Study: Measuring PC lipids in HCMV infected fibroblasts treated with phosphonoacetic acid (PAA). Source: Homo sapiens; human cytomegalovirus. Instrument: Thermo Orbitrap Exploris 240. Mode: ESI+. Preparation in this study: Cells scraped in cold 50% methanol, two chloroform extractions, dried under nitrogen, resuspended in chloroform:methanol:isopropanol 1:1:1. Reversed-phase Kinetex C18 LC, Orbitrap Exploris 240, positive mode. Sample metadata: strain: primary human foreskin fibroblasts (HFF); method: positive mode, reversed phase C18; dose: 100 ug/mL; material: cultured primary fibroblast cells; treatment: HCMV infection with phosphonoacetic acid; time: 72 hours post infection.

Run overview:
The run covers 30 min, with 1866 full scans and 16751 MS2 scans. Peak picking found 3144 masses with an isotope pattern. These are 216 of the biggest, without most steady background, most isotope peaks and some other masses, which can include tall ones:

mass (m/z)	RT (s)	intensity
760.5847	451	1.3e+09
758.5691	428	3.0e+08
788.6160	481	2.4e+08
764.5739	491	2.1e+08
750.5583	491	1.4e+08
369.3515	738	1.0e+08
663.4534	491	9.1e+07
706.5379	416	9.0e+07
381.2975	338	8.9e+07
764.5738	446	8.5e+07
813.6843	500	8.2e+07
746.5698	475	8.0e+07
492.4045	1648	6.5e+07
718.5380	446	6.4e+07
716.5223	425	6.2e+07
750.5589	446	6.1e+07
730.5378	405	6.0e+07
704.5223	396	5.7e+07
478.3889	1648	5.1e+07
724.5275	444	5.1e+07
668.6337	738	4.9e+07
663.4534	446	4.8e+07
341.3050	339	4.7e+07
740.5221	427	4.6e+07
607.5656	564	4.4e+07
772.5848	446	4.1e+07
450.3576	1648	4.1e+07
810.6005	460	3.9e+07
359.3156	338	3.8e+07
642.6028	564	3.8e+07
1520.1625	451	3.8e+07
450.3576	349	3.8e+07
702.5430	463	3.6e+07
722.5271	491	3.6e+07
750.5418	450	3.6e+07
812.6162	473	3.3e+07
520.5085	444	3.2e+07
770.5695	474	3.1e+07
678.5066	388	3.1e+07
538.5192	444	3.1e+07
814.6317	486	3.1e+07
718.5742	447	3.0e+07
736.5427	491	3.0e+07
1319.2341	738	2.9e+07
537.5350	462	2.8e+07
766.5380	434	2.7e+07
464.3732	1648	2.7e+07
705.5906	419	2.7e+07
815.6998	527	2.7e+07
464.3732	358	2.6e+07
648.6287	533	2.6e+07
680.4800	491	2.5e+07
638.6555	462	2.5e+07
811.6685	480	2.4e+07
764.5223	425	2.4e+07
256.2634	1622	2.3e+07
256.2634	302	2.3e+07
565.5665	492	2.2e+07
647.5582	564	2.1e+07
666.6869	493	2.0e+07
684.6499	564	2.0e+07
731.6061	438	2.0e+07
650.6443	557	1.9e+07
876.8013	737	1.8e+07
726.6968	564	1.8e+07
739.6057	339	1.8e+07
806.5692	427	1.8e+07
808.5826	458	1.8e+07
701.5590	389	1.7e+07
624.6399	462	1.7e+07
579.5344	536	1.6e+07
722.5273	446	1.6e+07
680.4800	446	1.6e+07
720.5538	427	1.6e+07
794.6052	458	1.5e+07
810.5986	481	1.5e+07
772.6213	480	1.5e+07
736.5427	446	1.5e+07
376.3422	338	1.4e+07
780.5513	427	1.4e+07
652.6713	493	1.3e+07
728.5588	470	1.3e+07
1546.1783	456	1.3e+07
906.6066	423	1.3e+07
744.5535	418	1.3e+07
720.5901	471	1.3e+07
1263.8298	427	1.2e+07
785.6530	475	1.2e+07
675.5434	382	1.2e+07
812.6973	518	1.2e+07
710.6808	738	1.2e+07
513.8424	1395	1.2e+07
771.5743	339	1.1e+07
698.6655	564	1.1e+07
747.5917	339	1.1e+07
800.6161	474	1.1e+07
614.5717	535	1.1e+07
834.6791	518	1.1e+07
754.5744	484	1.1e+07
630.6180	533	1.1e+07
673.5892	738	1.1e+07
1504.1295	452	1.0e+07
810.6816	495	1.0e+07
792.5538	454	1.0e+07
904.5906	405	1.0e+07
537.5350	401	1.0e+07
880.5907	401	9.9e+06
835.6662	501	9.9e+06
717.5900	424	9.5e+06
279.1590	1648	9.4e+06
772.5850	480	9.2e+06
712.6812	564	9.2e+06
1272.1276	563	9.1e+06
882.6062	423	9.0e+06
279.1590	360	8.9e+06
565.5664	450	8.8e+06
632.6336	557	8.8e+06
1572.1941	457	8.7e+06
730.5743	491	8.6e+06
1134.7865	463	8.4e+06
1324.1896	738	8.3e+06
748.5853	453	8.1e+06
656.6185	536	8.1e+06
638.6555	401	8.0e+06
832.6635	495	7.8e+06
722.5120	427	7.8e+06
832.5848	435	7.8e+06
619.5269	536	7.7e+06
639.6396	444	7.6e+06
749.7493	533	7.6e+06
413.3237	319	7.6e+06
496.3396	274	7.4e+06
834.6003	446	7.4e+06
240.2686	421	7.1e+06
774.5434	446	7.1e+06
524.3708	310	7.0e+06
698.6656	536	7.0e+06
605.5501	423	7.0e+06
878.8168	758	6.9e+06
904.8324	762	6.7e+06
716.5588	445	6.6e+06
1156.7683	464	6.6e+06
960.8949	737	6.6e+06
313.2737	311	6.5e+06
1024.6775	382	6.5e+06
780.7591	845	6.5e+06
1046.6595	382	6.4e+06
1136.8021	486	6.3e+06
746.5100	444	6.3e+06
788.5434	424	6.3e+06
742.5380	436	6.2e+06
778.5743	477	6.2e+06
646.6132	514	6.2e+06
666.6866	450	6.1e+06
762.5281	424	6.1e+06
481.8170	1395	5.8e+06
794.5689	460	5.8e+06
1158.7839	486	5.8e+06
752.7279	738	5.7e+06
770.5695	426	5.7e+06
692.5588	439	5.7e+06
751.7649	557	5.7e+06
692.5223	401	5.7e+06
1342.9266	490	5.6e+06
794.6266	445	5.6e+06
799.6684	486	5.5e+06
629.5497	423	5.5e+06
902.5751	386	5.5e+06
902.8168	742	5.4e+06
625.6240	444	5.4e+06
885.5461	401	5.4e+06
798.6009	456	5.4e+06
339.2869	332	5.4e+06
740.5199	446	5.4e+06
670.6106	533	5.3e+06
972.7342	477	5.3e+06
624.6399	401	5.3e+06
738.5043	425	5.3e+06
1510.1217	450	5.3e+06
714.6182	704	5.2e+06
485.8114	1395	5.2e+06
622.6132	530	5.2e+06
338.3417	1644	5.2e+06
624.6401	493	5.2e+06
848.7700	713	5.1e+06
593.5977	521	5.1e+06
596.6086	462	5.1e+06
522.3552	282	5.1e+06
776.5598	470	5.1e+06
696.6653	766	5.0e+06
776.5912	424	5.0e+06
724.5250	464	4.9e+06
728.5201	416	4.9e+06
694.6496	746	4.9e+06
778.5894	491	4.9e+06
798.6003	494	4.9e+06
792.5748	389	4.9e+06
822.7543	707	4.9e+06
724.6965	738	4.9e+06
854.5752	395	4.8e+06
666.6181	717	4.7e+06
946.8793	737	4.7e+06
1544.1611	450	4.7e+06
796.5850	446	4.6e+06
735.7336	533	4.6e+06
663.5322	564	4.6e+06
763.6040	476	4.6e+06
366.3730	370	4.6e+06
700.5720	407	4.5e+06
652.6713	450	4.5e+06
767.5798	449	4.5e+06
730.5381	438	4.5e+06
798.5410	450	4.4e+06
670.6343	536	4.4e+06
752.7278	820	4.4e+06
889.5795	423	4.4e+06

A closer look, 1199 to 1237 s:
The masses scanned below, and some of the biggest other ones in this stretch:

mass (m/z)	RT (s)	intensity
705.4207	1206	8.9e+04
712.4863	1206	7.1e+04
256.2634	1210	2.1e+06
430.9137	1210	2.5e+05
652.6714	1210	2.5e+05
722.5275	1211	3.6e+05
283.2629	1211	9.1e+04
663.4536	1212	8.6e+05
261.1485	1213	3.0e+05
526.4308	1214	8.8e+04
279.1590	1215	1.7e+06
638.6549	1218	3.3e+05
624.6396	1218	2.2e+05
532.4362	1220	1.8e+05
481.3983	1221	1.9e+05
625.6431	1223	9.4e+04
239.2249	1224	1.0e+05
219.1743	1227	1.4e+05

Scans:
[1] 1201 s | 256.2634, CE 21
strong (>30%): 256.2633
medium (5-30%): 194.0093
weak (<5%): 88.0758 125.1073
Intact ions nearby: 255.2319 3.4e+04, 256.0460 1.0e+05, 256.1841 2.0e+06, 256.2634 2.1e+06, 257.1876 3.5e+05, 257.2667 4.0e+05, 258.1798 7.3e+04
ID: Composition C16H34NO+; not identified further. Possibly formed in the source. The spectrum may be mixed.

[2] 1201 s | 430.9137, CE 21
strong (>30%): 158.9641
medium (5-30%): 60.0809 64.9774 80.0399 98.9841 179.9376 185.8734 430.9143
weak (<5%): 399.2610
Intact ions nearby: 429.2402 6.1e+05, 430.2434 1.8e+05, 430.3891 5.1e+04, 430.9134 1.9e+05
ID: Likely salt cluster ion. This scan alone may not settle the call. (p = 0.78) The spectrum may be mixed.

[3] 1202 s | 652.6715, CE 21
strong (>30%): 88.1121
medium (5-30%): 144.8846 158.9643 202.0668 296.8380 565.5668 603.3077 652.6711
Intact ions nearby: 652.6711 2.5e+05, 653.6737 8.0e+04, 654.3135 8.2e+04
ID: Ranked ion formulas (unconfirmed): C41H86N3O2+, score 0.23. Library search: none.

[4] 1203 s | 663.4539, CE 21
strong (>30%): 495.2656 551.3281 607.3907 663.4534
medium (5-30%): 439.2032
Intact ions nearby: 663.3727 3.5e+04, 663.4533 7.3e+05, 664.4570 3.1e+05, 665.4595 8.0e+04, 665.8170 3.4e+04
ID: [M+H]+ of C42H63O4P, probably Tris(2,4-di-tert-butylphenyl)phosphate, CC(C)(C)c1ccc(OP(=O)(Oc2ccc(C(C)(C)C)cc2C(C)(C)C)Oc2ccc(C(C)(C)C)cc2C(C)(C)C)c(C(C)(C)C)c1. (p = 0.81). Class: Organic phosphoric acids and derivatives.
Peaks: 439.2032 = C26H32O4P+ | 495.2656 = C30H40O4P+ | 551.3281 = C34H48O4P+ | 607.3907 = C38H56O4P+ (loss of C4H8) | 663.4534 = precursor
Ranked candidates for C42H63O4P [M+H]+: 81% Tris(2,4-di-tert-butylphenyl)phosphate, CC(C)(C)c1ccc(OP(=O)(Oc2ccc(C(C)(C)C)cc2C(C)(C)C)Oc2ccc(C(C)(C)C)cc2C(C)(C)C)c(C(C)(C)C)c1 | 19% other

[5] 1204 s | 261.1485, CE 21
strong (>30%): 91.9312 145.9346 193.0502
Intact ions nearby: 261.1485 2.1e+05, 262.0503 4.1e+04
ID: Composition C16H21O3+; not identified further. Another ion of the same compound would help confirm this.

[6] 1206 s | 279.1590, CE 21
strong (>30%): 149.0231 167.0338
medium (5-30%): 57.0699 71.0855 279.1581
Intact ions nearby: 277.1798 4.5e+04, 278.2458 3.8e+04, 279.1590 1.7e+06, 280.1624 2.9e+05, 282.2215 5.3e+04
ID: Tentatively MEHP, CCCCC(CC)COC(=O)c1ccccc1C(=O)O (C16H22O4, [M+H]+). (p = 0.67). Class: Benzene and substituted derivatives.
Peaks: 57.0699 = C4H9+ | 71.0855 = C5H11+ | 149.0231 = C8H5O3+ | 167.0338 = C8H7O4+ | 279.1581 = precursor
Ranked candidates for C16H22O4 [M+H]+: 67% MEHP, CCCCC(CC)COC(=O)c1ccccc1C(=O)O | 4% Octyl hydrogen phthalate, CCCCCCCCOC(=O)c1ccccc1C(=O)O | 29% other

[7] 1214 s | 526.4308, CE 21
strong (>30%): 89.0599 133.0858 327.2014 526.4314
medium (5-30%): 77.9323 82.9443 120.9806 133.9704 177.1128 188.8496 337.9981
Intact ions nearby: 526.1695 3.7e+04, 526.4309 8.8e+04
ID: C27H60NO8+; most likely C27H56O8 as [M+NH4]+. No structure assigned. This scan alone may not settle the call. (p = 0.83).
Peaks: 327.2014 = C14H31O8+ | 526.4314 = precursor
Ranked candidates for C27H56O8 [M+NH4]+: 21% CCCCCCCCCCCCCOCCOCCOCCOCCOCCOCCOCCO | 5% CCCCCCCCCCCC(C)OCCOCCOCCOCCOCCOCCOCCO (in silico) | 74% other

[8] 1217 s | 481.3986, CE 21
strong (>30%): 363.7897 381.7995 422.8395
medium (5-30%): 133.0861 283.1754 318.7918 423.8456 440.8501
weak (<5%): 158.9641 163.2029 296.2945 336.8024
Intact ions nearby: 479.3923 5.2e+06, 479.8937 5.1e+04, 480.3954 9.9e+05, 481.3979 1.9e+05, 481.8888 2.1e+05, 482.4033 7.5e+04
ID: Ion formula probably C28H53N2O4+. Another ion of the same compound would help confirm this. Some main peaks are unassigned, so the spectrum may be mixed. The spectrum may be mixed.

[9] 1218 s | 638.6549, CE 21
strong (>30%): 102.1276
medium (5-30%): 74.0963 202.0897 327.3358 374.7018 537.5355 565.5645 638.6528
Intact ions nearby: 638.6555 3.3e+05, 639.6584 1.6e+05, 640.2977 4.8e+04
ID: No formula scored well. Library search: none.

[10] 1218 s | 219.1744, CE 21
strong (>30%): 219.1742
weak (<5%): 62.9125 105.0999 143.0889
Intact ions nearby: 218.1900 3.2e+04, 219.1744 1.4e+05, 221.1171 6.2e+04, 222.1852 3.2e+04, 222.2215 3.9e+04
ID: Ion formula probably C15H23O+. This scan alone may not settle the call.

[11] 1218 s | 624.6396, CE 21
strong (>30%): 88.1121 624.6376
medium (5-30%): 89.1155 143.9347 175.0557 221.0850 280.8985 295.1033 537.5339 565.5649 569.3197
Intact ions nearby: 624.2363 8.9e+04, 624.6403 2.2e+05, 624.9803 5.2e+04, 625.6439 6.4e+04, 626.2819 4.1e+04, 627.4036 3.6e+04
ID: Mass differences fit C3H9N to 565.5649. Ranked ion formulas (unconfirmed): C39H82N3O2+, score 0.14. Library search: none.

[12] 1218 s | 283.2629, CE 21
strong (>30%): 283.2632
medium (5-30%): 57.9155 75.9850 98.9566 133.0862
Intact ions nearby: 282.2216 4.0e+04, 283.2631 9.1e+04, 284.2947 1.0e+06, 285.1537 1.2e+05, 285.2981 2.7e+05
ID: Ion formula probably C18H35O2+.

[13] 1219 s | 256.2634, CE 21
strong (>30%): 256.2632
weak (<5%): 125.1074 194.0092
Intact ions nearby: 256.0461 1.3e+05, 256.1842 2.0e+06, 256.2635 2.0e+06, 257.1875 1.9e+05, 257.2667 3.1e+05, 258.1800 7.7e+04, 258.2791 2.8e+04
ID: Composition C16H34NO+; not identified further. Possibly formed in the source. The spectrum may be mixed.

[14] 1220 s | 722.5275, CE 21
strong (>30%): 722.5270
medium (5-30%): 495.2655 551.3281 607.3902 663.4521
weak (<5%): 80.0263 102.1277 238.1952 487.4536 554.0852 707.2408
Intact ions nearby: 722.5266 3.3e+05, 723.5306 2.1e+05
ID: Ranked ion formulas (unconfirmed): C45H73NO4P+, score 0.30. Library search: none.

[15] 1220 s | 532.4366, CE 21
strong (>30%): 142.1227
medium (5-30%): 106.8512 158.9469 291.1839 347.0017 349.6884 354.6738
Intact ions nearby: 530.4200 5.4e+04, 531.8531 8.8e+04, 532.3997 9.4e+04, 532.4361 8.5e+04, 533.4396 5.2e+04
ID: Ranked ion formulas (unconfirmed): C33H58NO4+, score 0.09. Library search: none. The spectrum may be mixed.

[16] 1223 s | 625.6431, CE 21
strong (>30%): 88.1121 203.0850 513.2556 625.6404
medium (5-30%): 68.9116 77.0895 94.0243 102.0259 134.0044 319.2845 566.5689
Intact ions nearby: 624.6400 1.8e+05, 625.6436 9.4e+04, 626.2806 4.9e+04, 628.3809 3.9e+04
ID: Mass differences fit C3H9N to 566.5689. No formula scored well. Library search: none.

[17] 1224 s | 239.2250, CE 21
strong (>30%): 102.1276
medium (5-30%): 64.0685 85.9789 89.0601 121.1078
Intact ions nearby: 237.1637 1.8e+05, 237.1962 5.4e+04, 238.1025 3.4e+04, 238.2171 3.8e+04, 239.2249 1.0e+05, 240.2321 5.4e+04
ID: No formula scored well. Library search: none.

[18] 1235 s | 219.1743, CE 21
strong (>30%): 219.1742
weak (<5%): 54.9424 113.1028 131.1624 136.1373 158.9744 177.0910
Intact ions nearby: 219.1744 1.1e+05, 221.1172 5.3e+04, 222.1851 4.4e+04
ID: Ion formula probably C15H23O+. This scan alone may not settle the call.

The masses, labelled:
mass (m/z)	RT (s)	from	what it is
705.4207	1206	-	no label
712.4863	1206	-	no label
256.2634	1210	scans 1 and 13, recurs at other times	probably C16H34NO+ (the spectrum may be mixed) (perhaps background, or a peak's tail)
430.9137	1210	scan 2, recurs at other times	probably a salt cluster ion (perhaps background, or a peak's tail)
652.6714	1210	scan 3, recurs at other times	no label (perhaps background, or a peak's tail)
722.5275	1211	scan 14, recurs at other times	no label (perhaps background, or a peak's tail)
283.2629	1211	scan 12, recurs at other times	tentatively C18H35O2+ (perhaps background, or a peak's tail)
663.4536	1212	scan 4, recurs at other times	likely Tris(2,4-di-tert-butylphenyl)phosphate, C42H63O4P [M+H]+, usually a lab contaminant (perhaps background, or a peak's tail)
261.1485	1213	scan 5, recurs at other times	probably C16H21O3+ (perhaps background, or a peak's tail)
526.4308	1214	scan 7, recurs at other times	probably C27H56O8 [M+NH4]+ (perhaps background, or a peak's tail)
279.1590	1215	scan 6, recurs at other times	tentatively MEHP, C16H22O4 [M+H]+, usually a lab contaminant (perhaps background, or a peak's tail)
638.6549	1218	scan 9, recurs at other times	no label (perhaps background, or a peak's tail)
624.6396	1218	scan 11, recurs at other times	no label (perhaps background, or a peak's tail)
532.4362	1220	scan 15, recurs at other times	no label (perhaps background, or a peak's tail)
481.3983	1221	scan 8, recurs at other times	tentatively C28H53N2O4+ (the spectrum may be mixed) (perhaps background, or a peak's tail)
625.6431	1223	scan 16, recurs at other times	no label (perhaps background, or a peak's tail)
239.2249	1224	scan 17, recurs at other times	no label (perhaps background, or a peak's tail)
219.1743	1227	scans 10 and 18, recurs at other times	tentatively C15H23O+ (perhaps background, or a peak's tail)